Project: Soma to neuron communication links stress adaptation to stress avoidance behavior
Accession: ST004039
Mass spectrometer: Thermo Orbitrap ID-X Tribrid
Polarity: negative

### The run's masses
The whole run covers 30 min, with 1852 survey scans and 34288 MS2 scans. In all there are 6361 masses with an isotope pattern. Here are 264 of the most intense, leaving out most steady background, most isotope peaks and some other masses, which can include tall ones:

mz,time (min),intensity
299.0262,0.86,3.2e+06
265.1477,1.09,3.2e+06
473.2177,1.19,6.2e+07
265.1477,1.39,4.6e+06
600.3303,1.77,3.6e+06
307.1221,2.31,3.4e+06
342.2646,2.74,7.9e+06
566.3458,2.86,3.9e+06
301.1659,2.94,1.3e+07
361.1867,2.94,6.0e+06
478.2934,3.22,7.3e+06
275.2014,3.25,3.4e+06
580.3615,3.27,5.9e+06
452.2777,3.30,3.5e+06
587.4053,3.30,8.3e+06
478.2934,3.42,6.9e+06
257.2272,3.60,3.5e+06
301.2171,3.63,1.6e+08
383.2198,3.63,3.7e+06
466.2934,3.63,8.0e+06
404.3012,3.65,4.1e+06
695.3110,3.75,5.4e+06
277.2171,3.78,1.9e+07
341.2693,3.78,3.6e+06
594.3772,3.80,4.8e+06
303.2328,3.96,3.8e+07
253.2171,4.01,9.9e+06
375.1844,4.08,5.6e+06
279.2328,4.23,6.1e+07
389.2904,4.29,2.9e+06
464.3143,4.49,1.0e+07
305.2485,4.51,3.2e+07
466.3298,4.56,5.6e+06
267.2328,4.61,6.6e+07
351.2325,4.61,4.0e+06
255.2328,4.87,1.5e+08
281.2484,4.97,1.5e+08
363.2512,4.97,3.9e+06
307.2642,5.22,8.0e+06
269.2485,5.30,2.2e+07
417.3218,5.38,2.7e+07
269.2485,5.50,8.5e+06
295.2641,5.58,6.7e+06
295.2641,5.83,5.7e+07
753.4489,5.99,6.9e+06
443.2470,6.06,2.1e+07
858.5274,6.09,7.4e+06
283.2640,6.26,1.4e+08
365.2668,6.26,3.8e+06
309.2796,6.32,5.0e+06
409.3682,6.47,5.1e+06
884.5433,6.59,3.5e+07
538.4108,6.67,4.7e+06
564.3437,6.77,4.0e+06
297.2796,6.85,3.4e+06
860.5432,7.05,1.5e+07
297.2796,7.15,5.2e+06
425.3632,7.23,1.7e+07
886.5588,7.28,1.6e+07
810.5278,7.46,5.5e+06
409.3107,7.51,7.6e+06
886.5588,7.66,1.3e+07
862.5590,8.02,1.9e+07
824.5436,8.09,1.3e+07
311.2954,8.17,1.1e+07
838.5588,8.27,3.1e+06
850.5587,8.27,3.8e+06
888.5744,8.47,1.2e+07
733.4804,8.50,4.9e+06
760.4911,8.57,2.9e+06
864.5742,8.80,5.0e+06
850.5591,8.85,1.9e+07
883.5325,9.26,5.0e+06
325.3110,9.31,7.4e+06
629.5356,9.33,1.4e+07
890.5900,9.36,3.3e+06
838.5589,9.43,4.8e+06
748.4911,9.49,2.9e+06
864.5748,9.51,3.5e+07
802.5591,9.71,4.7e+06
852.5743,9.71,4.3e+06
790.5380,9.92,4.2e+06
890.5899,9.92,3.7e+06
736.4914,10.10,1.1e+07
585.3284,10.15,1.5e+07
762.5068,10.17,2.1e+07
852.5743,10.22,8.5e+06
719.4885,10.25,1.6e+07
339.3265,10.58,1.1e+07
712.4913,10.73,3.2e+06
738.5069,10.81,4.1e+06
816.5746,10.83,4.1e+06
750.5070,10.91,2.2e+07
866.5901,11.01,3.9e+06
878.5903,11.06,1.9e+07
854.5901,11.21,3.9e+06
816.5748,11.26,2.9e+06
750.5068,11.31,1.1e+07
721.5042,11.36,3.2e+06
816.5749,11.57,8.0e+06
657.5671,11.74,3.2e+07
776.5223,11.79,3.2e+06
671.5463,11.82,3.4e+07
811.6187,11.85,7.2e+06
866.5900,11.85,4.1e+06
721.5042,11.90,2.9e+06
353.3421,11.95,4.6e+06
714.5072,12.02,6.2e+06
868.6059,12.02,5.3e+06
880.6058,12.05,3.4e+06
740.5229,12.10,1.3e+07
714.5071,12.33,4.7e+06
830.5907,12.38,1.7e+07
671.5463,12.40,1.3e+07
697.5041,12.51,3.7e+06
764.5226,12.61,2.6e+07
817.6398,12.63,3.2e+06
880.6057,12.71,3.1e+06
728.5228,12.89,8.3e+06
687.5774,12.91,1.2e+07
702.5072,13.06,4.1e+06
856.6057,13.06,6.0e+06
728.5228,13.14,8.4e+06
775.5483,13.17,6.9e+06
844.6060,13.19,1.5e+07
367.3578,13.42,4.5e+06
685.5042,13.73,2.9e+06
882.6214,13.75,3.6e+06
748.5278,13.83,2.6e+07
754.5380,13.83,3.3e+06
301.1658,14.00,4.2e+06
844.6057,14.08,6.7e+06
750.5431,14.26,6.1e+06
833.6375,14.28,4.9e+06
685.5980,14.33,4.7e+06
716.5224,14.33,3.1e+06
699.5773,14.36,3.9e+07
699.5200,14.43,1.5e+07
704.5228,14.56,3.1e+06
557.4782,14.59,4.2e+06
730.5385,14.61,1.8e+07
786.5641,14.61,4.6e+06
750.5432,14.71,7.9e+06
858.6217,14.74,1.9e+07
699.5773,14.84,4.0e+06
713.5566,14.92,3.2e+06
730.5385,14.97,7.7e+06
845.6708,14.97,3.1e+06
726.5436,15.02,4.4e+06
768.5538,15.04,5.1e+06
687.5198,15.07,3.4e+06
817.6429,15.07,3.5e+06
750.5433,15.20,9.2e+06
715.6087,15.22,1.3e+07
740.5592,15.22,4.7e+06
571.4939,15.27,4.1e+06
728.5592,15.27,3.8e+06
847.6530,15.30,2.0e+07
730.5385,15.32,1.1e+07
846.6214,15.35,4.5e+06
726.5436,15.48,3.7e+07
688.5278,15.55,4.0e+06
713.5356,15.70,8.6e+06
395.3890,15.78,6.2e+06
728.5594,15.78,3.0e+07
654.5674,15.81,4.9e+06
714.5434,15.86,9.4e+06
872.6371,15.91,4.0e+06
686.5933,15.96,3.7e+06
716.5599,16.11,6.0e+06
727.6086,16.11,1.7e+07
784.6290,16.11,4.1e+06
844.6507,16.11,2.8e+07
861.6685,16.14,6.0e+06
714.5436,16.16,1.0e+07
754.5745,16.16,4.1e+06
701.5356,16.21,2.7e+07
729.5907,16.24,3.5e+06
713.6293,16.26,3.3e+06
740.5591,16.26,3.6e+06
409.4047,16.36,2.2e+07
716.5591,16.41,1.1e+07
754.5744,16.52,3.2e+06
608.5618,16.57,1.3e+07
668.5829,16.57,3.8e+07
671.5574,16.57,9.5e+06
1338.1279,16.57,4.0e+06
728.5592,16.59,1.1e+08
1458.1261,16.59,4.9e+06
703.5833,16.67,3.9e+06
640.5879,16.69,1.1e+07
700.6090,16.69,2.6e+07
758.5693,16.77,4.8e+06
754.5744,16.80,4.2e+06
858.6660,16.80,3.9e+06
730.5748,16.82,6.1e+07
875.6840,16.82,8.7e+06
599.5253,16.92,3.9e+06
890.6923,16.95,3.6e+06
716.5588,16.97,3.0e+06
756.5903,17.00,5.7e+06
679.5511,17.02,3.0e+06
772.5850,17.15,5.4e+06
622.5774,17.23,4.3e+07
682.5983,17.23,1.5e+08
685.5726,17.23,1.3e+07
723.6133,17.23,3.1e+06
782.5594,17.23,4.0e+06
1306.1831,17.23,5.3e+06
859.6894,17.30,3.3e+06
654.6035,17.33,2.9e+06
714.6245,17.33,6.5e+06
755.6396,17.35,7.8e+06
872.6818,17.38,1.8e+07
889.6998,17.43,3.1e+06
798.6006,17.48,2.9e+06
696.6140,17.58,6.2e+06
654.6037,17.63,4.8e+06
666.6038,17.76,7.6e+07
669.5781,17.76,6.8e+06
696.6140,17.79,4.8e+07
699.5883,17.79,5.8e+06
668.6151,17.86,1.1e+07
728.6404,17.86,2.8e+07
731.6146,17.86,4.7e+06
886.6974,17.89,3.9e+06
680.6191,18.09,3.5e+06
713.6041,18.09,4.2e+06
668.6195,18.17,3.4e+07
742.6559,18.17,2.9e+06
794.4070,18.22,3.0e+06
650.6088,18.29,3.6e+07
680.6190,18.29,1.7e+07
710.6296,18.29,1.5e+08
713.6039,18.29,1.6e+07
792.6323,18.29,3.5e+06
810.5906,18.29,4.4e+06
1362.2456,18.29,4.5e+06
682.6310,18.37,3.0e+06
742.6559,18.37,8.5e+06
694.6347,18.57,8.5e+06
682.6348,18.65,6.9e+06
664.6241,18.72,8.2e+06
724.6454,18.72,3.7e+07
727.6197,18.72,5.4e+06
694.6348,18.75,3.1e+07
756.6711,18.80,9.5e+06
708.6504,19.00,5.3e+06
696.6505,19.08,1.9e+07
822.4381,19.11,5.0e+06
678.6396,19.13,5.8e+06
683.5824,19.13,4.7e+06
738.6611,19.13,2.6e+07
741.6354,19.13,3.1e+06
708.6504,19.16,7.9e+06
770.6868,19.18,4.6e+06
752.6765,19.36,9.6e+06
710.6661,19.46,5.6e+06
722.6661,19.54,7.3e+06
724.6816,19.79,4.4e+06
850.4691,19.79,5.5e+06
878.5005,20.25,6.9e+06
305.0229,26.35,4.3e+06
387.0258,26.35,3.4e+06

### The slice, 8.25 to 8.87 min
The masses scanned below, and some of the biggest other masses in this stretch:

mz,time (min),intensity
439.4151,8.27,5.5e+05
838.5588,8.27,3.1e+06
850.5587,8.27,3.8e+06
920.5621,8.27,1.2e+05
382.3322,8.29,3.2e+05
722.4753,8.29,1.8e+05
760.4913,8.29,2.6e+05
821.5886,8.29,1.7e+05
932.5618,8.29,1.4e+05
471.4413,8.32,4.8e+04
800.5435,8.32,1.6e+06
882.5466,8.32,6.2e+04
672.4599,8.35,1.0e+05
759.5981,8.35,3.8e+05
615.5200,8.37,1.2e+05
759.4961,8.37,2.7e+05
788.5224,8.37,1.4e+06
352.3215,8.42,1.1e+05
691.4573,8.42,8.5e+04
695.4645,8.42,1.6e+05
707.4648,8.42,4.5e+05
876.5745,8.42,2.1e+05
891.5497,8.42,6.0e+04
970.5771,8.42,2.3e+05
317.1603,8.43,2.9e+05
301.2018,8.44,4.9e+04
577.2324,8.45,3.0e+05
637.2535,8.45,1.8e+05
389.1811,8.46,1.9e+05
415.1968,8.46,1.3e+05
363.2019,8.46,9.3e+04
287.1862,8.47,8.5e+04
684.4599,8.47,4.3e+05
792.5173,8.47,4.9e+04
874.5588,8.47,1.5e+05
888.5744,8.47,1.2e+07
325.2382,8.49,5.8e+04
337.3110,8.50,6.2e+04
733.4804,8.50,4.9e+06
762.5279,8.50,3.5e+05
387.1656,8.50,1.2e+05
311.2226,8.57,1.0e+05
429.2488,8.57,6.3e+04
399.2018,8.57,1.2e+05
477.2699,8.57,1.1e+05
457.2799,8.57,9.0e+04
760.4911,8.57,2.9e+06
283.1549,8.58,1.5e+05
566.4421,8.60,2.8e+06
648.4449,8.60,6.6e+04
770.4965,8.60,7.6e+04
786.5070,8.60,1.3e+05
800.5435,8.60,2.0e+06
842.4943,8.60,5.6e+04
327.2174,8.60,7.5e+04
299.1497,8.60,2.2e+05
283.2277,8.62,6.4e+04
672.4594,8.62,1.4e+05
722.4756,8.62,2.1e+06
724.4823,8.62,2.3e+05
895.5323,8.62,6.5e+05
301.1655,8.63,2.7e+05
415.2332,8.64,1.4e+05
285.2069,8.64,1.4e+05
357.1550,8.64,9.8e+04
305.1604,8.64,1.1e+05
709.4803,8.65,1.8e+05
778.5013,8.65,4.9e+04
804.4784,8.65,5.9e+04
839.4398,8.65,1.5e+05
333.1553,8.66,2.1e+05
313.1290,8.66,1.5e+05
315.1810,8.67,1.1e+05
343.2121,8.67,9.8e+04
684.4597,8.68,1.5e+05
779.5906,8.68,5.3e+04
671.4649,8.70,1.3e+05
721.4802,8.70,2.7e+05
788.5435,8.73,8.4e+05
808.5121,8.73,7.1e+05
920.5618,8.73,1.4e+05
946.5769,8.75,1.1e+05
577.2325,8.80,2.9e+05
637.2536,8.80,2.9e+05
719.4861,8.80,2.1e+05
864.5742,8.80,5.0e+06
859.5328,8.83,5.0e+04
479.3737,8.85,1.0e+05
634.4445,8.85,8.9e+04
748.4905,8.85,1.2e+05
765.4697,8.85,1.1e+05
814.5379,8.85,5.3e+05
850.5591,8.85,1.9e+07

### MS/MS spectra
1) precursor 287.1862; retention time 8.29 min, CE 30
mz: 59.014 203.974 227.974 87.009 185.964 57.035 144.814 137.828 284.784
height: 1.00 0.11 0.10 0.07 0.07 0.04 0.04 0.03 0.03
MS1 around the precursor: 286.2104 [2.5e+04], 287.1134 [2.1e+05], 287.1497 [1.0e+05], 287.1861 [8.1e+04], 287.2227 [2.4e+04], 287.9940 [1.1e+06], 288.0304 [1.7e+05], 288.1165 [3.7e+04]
Best ion formula, uncertain: C15H27O5-. Another ion of the same compound would help confirm this. Estimated probability 0.76. The spectrum may be mixed.
Assigned peaks: 59.014 = C2H3O2-; 87.009 = C3H3O3-

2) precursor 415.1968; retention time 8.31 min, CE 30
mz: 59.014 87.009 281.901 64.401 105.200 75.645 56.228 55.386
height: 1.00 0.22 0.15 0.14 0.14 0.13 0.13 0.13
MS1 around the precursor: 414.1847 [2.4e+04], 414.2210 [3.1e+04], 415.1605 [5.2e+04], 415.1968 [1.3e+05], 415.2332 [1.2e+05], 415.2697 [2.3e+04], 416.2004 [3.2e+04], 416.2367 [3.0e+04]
The ion is C20H31O9-. Estimated probability 0.90. The spectrum may be mixed.
Assigned peaks: 59.014 = C2H3O2-; 87.009 = C3H3O3-

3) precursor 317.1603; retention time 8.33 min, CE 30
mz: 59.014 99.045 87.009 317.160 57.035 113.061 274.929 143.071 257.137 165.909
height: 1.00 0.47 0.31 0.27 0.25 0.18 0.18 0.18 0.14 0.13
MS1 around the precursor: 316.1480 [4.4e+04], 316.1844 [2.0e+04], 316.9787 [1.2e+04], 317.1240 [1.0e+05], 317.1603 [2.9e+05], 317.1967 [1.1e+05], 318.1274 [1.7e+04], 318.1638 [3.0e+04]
The ion is C15H25O7-. Estimated probability 0.92.
Assigned peaks: 57.035 = C3H5O-; 59.014 = C2H3O2-; 87.009 = C3H3O3-; 99.045 = C5H7O2-; 113.061 = C6H9O2-; 143.071 = C7H11O3-; 317.160 = C15H25O7- precursor

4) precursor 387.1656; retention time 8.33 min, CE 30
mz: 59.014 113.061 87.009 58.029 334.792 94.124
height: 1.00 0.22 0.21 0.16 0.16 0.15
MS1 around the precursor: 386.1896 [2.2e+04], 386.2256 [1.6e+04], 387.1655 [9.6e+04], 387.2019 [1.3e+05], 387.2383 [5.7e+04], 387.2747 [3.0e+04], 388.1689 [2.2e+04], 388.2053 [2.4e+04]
The ion is C18H27O9-. Estimated probability 0.99.
Assigned peaks: 59.014 = C2H3O2-; 87.009 = C3H3O3-; 113.061 = C6H9O2-

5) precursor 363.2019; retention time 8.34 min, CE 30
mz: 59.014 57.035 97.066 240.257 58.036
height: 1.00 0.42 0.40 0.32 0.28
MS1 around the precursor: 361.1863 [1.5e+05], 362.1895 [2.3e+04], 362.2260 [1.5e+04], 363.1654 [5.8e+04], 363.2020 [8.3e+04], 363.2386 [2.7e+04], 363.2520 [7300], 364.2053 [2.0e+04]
The ion is C17H31O8-. Estimated probability 0.96.
Assigned peaks: 57.035 = C3H5O-; 59.014 = C2H3O2-; 97.066 = C6H9O-

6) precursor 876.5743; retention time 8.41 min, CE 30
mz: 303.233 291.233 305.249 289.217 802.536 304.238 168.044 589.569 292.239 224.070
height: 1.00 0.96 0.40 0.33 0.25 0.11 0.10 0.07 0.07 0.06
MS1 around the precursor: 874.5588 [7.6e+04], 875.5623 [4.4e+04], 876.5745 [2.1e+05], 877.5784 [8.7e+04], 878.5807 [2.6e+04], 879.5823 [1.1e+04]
Level 3: PC 39:7 | C47H80NO8P | [M+CH3COO]-.
Assigned peaks: 168.044 = C4H11NO4P-; 224.070 = C7H15NO5P-; 289.217 = C19H29O2-; 291.233 = C19H31O2-; 303.233 = C20H31O2-; 305.249 = C20H33O2-

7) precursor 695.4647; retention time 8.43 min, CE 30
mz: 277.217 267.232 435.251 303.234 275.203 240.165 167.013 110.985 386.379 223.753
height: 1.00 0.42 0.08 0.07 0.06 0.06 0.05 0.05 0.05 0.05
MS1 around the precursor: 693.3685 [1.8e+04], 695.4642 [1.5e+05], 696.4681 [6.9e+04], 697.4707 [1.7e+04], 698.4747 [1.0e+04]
[M-H]- of C39H69O8P; a weak lead is CCC=CCC=CCC=CCCCCCCCC(=O)OC(COC(=O)CCCCCCCC=CCCCCCCC)COP(=O)(O)OC or something close to it. Estimated probability 0.52.
Assigned peaks: 110.985 = CH4O4P-; 267.232 = C17H31O2-; 277.217 = C18H29O2-; 435.251 = C21H40O7P-
Ranked candidates for C39H69O8P [M-H]-: CCC=CCC=CCC=CCCCCCCCC(=O)OC(COC(=O)CCCCCCCC=CCCCCCCC)COP(=O)(O)OC 0.24; CCCCCC=CCC=CCC=CCCCCC(=O)OCC(COP(=O)(O)OC)OC(=O)CCCCCCCC=CCCCCCCC (in silico) 0.05; none of these 0.71

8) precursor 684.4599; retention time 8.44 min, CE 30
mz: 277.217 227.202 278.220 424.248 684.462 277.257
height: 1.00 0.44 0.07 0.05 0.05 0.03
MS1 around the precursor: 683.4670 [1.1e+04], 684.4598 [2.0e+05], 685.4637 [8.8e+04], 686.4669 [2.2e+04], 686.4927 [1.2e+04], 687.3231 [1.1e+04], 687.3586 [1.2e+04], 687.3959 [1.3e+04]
[M-H]- of PE 14:0_18:3, C37H68NO8P (rule-based lipid annotation).
Assigned peaks: 227.202 = C14H27O2-; 277.217 = C18H29O2-; 424.248 = C19H39NO7P-; 684.462 = C37H67NO8P- precursor

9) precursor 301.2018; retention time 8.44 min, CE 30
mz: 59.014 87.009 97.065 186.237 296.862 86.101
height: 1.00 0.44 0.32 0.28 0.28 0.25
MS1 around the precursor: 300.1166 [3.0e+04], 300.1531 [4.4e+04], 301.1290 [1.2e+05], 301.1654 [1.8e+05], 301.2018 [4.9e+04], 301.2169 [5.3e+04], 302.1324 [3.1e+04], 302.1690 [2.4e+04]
The ion is C16H29O5-. Estimated probability 0.97.
Assigned peaks: 59.014 = C2H3O2-; 87.009 = C3H3O3-; 97.065 = C6H9O-

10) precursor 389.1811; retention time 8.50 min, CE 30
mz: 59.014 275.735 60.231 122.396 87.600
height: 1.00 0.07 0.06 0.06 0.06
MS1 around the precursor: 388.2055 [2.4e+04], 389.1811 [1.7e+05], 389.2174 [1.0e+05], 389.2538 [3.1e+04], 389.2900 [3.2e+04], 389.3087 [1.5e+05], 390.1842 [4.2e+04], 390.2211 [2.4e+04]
The ion is C18H29O9-. A better scan would help confirm this. Estimated probability 0.97. The spectrum may be mixed.
Assigned peaks: 59.014 = C2H3O2-

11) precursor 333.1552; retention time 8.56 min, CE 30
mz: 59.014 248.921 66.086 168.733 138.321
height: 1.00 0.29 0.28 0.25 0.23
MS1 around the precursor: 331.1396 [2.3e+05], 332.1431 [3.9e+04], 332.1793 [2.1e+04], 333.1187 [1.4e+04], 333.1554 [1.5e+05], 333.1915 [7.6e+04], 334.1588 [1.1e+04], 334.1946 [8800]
Best ion formula, uncertain: C15H25O8-. Much of the strong signal is not assigned to this ion.

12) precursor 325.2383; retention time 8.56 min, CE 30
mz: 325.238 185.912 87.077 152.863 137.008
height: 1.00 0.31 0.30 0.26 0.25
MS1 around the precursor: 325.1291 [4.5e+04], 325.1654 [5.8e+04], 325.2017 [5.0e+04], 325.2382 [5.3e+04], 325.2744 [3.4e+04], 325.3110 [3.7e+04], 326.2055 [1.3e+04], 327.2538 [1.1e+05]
The ion is C19H33O4-. A better scan would help confirm this. The spectrum may be mixed.

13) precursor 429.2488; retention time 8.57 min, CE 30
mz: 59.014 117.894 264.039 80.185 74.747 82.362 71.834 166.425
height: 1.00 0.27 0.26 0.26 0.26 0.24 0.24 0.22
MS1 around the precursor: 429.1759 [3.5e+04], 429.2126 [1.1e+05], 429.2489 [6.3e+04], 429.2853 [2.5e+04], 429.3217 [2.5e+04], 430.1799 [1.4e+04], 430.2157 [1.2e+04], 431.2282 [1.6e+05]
Best ion formula, uncertain: C22H37O8-. Much of the strong signal is not assigned to this ion. The spectrum may be mixed.

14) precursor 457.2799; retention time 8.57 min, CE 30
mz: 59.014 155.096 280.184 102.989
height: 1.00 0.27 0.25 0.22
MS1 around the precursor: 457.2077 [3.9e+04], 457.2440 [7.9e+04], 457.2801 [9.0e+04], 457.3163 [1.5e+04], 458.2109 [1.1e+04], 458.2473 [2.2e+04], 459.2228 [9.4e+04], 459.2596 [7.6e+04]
Best ion formula, uncertain: C24H41O8-. Estimated probability 0.53. The spectrum may be mixed.
Assigned peaks: 59.014 = C2H3O2-

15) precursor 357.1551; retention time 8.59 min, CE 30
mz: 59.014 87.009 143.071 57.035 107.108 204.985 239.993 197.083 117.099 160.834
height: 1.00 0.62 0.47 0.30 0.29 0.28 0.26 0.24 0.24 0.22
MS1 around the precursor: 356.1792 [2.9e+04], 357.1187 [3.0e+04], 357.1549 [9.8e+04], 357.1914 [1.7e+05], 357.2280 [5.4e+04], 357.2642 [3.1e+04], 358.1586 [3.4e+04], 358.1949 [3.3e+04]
The ion is C17H25O8-. A better scan would help confirm this. Estimated probability 0.93. The spectrum may be mixed.
Assigned peaks: 57.035 = C3H5O-; 59.014 = C2H3O2-; 87.009 = C3H3O3-; 143.071 = C7H11O3-

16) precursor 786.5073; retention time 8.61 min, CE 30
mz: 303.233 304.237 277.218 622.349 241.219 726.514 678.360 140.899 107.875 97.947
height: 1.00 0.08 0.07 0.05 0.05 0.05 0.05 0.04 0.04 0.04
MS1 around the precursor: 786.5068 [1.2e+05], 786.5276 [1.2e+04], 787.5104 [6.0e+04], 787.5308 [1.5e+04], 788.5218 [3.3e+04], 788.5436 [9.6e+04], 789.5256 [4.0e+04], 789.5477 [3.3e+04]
A weak lead: PE 40:8, C45H74NO8P, [M-H]-. A better scan would help confirm this. Estimated probability 0.67.
Assigned peaks: 277.218 = C18H29O2-; 303.233 = C20H31O2-

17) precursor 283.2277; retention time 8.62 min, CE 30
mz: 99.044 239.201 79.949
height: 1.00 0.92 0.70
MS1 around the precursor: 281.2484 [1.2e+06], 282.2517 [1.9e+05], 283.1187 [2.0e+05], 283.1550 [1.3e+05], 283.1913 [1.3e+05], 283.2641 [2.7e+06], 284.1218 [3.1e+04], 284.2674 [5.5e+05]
Best ion formula, uncertain: C17H31O3-. Estimated probability 0.80. The spectrum may be mixed.
Assigned peaks: 99.044 = C5H7O2-; 239.201 = C15H27O2- (loss of C2H4O)

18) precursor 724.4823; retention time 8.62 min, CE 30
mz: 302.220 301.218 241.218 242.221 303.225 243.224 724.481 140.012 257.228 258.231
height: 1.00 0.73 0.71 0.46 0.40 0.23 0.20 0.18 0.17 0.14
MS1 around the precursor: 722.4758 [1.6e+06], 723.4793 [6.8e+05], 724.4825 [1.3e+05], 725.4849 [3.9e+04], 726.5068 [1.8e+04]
Best ion formula, uncertain: C40H69NO8P-. The selected precursor is its M+2 isotope peak. Estimated probability 0.65.

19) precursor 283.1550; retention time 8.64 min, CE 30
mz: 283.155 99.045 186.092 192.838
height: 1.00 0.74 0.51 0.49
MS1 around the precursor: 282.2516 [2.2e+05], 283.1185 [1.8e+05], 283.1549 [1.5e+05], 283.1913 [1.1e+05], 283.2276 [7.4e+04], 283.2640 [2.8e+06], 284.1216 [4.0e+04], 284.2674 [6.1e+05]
Best ion formula, uncertain: C15H23O5-. The spectrum may be mixed.

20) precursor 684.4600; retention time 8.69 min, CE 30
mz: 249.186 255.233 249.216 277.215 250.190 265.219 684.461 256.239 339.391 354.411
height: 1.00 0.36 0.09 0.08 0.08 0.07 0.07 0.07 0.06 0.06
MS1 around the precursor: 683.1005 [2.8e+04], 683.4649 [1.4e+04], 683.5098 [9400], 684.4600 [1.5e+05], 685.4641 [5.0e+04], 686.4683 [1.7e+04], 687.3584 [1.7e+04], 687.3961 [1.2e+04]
Likely formula C37H68NO8P ([M-H]-, ion C37H67NO8P-). A better scan would help confirm this. Estimated probability 0.92.
Assigned peaks: 249.186 = C16H25O2-; 255.233 = C16H31O2-; 684.461 = C37H67NO8P- precursor

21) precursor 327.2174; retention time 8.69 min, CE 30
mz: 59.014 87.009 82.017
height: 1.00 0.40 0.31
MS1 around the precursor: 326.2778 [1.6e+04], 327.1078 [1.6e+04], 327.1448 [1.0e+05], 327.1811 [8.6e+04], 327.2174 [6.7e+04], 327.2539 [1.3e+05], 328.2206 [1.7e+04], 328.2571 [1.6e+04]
Best ion formula, uncertain: C18H31O5-. Estimated probability 0.72. The spectrum may be mixed.
Assigned peaks: 59.014 = C2H3O2-; 87.009 = C3H3O3-

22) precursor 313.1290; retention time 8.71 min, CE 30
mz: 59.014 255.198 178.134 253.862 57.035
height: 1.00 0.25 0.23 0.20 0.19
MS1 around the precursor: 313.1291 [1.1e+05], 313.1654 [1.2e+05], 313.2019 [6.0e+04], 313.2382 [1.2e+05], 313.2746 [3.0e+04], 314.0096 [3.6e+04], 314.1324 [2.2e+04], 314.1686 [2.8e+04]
The ion is C15H21O7-. A better scan would help confirm this. Estimated probability 0.90. The spectrum may be mixed.
Assigned peaks: 57.035 = C3H5O-; 59.014 = C2H3O2-

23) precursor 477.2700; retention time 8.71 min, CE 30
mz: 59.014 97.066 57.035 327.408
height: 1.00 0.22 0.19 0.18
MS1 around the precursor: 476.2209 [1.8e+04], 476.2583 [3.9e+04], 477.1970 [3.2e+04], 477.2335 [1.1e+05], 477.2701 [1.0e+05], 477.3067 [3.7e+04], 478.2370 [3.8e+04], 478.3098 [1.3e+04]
Best ion formula, uncertain: C23H41O10-. Another ion of the same compound would help confirm this. Estimated probability 0.85. The spectrum may be mixed.
Assigned peaks: 57.035 = C3H5O-; 59.014 = C2H3O2-; 97.066 = C6H9O-

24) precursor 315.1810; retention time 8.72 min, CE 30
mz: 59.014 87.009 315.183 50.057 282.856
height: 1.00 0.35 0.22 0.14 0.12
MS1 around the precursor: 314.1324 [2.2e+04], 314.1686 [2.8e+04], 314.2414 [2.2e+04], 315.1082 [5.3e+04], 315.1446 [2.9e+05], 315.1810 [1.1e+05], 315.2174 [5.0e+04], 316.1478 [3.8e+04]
Best ion formula, uncertain: C16H27O6-. Estimated probability 0.90. The spectrum may be mixed.
Assigned peaks: 59.014 = C2H3O2-; 87.009 = C3H3O3-; 315.183 = C16H27O6- precursor

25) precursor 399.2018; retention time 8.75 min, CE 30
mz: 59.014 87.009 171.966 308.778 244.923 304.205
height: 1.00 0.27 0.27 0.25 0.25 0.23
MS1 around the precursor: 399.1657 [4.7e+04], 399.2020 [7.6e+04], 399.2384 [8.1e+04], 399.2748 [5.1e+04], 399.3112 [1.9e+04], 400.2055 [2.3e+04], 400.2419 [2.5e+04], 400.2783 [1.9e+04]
Best ion formula, uncertain: C20H31O8-. Estimated probability 0.65. The spectrum may be mixed.
Assigned peaks: 59.014 = C2H3O2-; 87.009 = C3H3O3-; 304.205 = C19H28O3-•

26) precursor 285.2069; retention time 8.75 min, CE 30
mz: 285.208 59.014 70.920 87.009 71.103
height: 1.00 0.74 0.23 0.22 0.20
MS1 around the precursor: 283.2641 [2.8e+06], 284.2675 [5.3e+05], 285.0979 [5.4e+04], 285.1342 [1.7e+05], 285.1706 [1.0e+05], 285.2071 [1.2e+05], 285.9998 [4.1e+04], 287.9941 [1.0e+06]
Likely formula C16H30O4 ([M-H]-, ion C16H29O4-). Estimated probability 0.70. The spectrum may be mixed.
Assigned peaks: 59.014 = C2H3O2-; 87.009 = C3H3O3-; 285.208 = C16H29O4- precursor

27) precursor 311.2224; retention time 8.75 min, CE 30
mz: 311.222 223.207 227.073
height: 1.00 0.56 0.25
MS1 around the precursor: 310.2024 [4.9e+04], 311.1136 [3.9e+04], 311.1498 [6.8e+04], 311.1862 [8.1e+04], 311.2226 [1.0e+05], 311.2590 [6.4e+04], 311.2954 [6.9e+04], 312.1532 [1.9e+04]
The ion is C18H31O4-. A better scan would help confirm this. Estimated probability 0.96. The spectrum may be mixed.
Assigned peaks: 223.207 = C15H27O- (loss of C3H4O3); 311.222 = C18H31O4- precursor

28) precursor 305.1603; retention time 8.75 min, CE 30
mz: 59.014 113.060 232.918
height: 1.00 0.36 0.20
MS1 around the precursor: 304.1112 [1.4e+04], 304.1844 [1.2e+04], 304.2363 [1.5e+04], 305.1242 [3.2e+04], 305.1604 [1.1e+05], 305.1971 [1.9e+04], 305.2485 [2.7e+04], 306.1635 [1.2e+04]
Best ion formula, uncertain: C14H25O7-. Estimated probability 0.72.
Assigned peaks: 59.014 = C2H3O2-; 113.060 = C6H9O2-

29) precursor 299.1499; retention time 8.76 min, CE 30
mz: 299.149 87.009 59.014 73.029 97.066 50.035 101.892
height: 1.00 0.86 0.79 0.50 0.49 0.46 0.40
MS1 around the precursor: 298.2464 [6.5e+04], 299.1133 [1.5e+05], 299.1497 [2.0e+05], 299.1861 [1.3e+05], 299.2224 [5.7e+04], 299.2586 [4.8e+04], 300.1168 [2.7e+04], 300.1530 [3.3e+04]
Best ion formula, uncertain: C15H23O6-. Estimated probability 0.62. The spectrum may be mixed.
Assigned peaks: 59.014 = C2H3O2-; 73.029 = C3H5O2-; 87.009 = C3H3O3-; 97.066 = C6H9O-; 299.149 = C15H23O6- precursor

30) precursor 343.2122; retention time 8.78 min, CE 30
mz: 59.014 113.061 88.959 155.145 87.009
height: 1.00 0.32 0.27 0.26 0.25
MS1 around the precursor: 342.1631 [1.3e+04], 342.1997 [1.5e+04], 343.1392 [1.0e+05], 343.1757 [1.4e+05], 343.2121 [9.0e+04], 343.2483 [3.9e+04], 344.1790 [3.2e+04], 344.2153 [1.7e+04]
The ion is C18H31O6-. Estimated probability 0.92.
Assigned peaks: 59.014 = C2H3O2-; 87.009 = C3H3O3-; 113.061 = C6H9O2-; 155.145 = C10H19O-

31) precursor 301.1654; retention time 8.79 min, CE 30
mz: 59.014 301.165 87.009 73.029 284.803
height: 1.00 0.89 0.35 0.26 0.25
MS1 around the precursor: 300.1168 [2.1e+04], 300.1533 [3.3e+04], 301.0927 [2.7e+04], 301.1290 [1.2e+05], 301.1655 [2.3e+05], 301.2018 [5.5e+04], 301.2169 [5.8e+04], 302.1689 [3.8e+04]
The ion is C15H25O6-. Estimated probability 0.99.
Assigned peaks: 59.014 = C2H3O2-; 73.029 = C3H5O2-; 87.009 = C3H3O3-; 301.165 = C15H25O6- precursor

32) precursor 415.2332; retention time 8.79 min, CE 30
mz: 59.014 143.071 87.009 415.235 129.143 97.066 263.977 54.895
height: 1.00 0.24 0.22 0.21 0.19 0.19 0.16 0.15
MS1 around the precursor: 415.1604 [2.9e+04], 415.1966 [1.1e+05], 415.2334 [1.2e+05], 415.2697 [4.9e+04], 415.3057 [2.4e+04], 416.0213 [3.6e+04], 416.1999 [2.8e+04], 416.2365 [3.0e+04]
The ion is C21H35O8-. Estimated probability 0.98.
Assigned peaks: 59.014 = C2H3O2-; 87.009 = C3H3O3-; 97.066 = C6H9O-; 143.071 = C7H11O3-; 415.235 = C21H35O8- precursor

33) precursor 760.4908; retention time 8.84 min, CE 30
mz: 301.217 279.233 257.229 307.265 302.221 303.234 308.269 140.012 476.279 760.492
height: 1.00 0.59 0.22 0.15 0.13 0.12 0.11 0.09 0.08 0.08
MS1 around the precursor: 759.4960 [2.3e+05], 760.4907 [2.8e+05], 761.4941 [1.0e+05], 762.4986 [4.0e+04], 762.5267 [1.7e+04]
Level 3: PE 18:2_20:5 | C43H72NO8P | [M-H]-. Double-bond positions are not determined.
Assigned peaks: 140.012 = C2H7NO4P-; 279.233 = C18H31O2-; 301.217 = C20H29O2-; 476.279 = C23H43NO7P-; 760.492 = C43H71NO8P- precursor

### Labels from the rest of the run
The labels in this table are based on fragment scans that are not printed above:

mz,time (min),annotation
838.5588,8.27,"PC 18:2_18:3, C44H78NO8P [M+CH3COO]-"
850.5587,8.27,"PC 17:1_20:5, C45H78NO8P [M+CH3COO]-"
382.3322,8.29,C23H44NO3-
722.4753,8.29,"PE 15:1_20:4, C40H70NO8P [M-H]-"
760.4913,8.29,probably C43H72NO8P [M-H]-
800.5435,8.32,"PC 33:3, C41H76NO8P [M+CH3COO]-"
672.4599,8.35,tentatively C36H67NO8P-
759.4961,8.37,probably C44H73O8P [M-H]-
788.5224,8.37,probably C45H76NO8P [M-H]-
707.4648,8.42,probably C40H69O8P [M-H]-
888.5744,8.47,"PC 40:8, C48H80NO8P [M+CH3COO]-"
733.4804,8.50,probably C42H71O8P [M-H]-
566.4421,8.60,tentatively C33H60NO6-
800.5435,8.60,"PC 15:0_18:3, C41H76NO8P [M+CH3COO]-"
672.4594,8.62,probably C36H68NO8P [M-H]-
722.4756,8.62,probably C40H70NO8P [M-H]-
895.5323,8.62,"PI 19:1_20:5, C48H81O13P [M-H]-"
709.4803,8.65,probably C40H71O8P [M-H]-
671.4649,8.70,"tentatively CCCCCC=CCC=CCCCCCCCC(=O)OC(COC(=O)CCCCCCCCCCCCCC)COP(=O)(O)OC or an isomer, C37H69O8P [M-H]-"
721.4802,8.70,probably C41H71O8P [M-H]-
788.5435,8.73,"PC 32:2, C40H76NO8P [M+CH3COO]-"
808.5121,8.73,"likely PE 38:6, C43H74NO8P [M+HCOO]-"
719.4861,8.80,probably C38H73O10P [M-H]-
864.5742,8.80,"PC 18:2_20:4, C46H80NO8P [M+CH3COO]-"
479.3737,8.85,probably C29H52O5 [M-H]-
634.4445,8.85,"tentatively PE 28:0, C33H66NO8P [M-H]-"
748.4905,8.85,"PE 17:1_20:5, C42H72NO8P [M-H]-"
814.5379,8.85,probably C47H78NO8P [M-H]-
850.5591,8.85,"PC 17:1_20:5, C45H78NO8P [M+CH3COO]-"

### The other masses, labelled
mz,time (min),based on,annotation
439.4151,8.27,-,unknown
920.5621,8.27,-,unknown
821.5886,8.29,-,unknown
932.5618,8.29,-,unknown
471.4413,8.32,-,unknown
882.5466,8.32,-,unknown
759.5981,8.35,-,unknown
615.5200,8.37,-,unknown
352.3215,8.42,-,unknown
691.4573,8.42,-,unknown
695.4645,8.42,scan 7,"tentatively CCC=CCC=CCC=CCCCCCCCC(=O)OC(COC(=O)CCCCCCCC=CCCCCCCC)COP(=O)(O)OC or an isomer, C39H69O8P [M-H]-"
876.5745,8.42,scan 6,"PC 39:7, C47H80NO8P [M+CH3COO]-"
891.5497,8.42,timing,probably [M+NO3]- of the molecule that gives 888.5744 (PC 40:8)
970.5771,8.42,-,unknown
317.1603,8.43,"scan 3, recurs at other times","C15H25O7- (perhaps background, or a peak's tail)"
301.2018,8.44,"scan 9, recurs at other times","C16H29O5- (perhaps background, or a peak's tail)"
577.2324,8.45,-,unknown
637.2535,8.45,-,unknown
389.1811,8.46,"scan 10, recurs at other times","probably C18H29O9- (the spectrum may be mixed) (perhaps background, or a peak's tail)"
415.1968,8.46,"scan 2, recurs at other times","C20H31O9- (the spectrum may be mixed) (perhaps background, or a peak's tail)"
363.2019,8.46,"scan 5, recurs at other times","C17H31O8- (perhaps background, or a peak's tail)"
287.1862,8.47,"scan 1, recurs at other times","tentatively C15H27O5- (the spectrum may be mixed) (perhaps background, or a peak's tail)"
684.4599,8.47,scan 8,"PE 14:0_18:3, C37H68NO8P [M-H]-"
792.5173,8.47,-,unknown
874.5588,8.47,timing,probably [M+HCOO]- of the molecule that gives 888.5744 (PC 40:8)
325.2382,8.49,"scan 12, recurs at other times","probably C19H33O4- (the spectrum may be mixed) (perhaps background, or a peak's tail)"
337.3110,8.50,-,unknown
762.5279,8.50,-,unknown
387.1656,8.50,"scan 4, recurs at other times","C18H27O9- (perhaps background, or a peak's tail)"
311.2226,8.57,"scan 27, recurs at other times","probably C18H31O4- (the spectrum may be mixed) (perhaps background, or a peak's tail)"
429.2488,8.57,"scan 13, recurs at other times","tentatively C22H37O8- (the spectrum may be mixed) (perhaps background, or a peak's tail)"
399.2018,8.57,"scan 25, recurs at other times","tentatively C20H31O8- (the spectrum may be mixed) (perhaps background, or a peak's tail)"
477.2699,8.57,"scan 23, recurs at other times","tentatively C23H41O10- (the spectrum may be mixed) (perhaps background, or a peak's tail)"
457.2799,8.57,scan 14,tentatively C24H41O8- (the spectrum may be mixed)
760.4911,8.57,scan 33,"PE 18:2_20:5, C43H72NO8P [M-H]-"
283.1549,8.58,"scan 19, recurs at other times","tentatively C15H23O5- (the spectrum may be mixed) (perhaps background, or a peak's tail)"
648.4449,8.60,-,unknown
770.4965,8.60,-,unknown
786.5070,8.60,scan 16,"tentatively PE 40:8, C45H74NO8P [M-H]-"
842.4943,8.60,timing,probably [M-H+CH3COONa]- of the molecule that gives 760.4911 (PE 18:2_20:5)
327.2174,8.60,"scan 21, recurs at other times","tentatively C18H31O5- (the spectrum may be mixed) (perhaps background, or a peak's tail)"
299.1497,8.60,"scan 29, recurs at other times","tentatively C15H23O6- (the spectrum may be mixed) (perhaps background, or a peak's tail)"
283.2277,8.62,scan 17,tentatively C17H31O3- (the spectrum may be mixed)
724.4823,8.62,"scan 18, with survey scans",probably an isotope peak of 722.4756
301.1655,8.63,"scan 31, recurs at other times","C15H25O6- (perhaps background, or a peak's tail)"
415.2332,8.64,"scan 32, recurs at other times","C21H35O8- (perhaps background, or a peak's tail)"
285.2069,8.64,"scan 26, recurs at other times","probably C16H30O4 [M-H]- (the spectrum may be mixed) (perhaps background, or a peak's tail)"
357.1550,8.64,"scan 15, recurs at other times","probably C17H25O8- (the spectrum may be mixed) (perhaps background, or a peak's tail)"
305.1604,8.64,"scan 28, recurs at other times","tentatively C14H25O7- (perhaps background, or a peak's tail)"
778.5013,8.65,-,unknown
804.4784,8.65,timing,probably [M-H+CH3COONa]- of the molecule that gives 722.4756 (C40H70NO8P)
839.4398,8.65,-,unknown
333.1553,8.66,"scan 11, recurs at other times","tentatively C15H25O8- (the spectrum may be mixed) (perhaps background, or a peak's tail)"
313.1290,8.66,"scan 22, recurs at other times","probably C15H21O7- (the spectrum may be mixed) (perhaps background, or a peak's tail)"
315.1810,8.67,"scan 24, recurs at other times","tentatively C16H27O6- (the spectrum may be mixed) (perhaps background, or a peak's tail)"
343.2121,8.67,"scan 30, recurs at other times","C18H31O6- (perhaps background, or a peak's tail)"
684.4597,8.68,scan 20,probably C37H68NO8P [M-H]-
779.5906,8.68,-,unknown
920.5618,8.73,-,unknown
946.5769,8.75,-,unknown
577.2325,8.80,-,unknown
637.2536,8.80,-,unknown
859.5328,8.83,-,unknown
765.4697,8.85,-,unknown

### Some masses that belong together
- At 8.47 min, 3 masses probably come from one molecule, PC 40:8 (C48H80NO8P): 888.5744 [M+CH3COO]-, 874.5588 [M+HCOO]- and 891.5497 [M+NO3]-.
- At 8.57 min, 2 masses probably come from one molecule, PE 18:2_20:5 (C43H72NO8P): 760.4911 [M-H]- and 842.4943 [M-H+CH3COONa]-.
- At 8.62 min, 2 masses probably come from one molecule, C40H70NO8P: 722.4756 [M-H]- and 804.4784 [M-H+CH3COONa]-.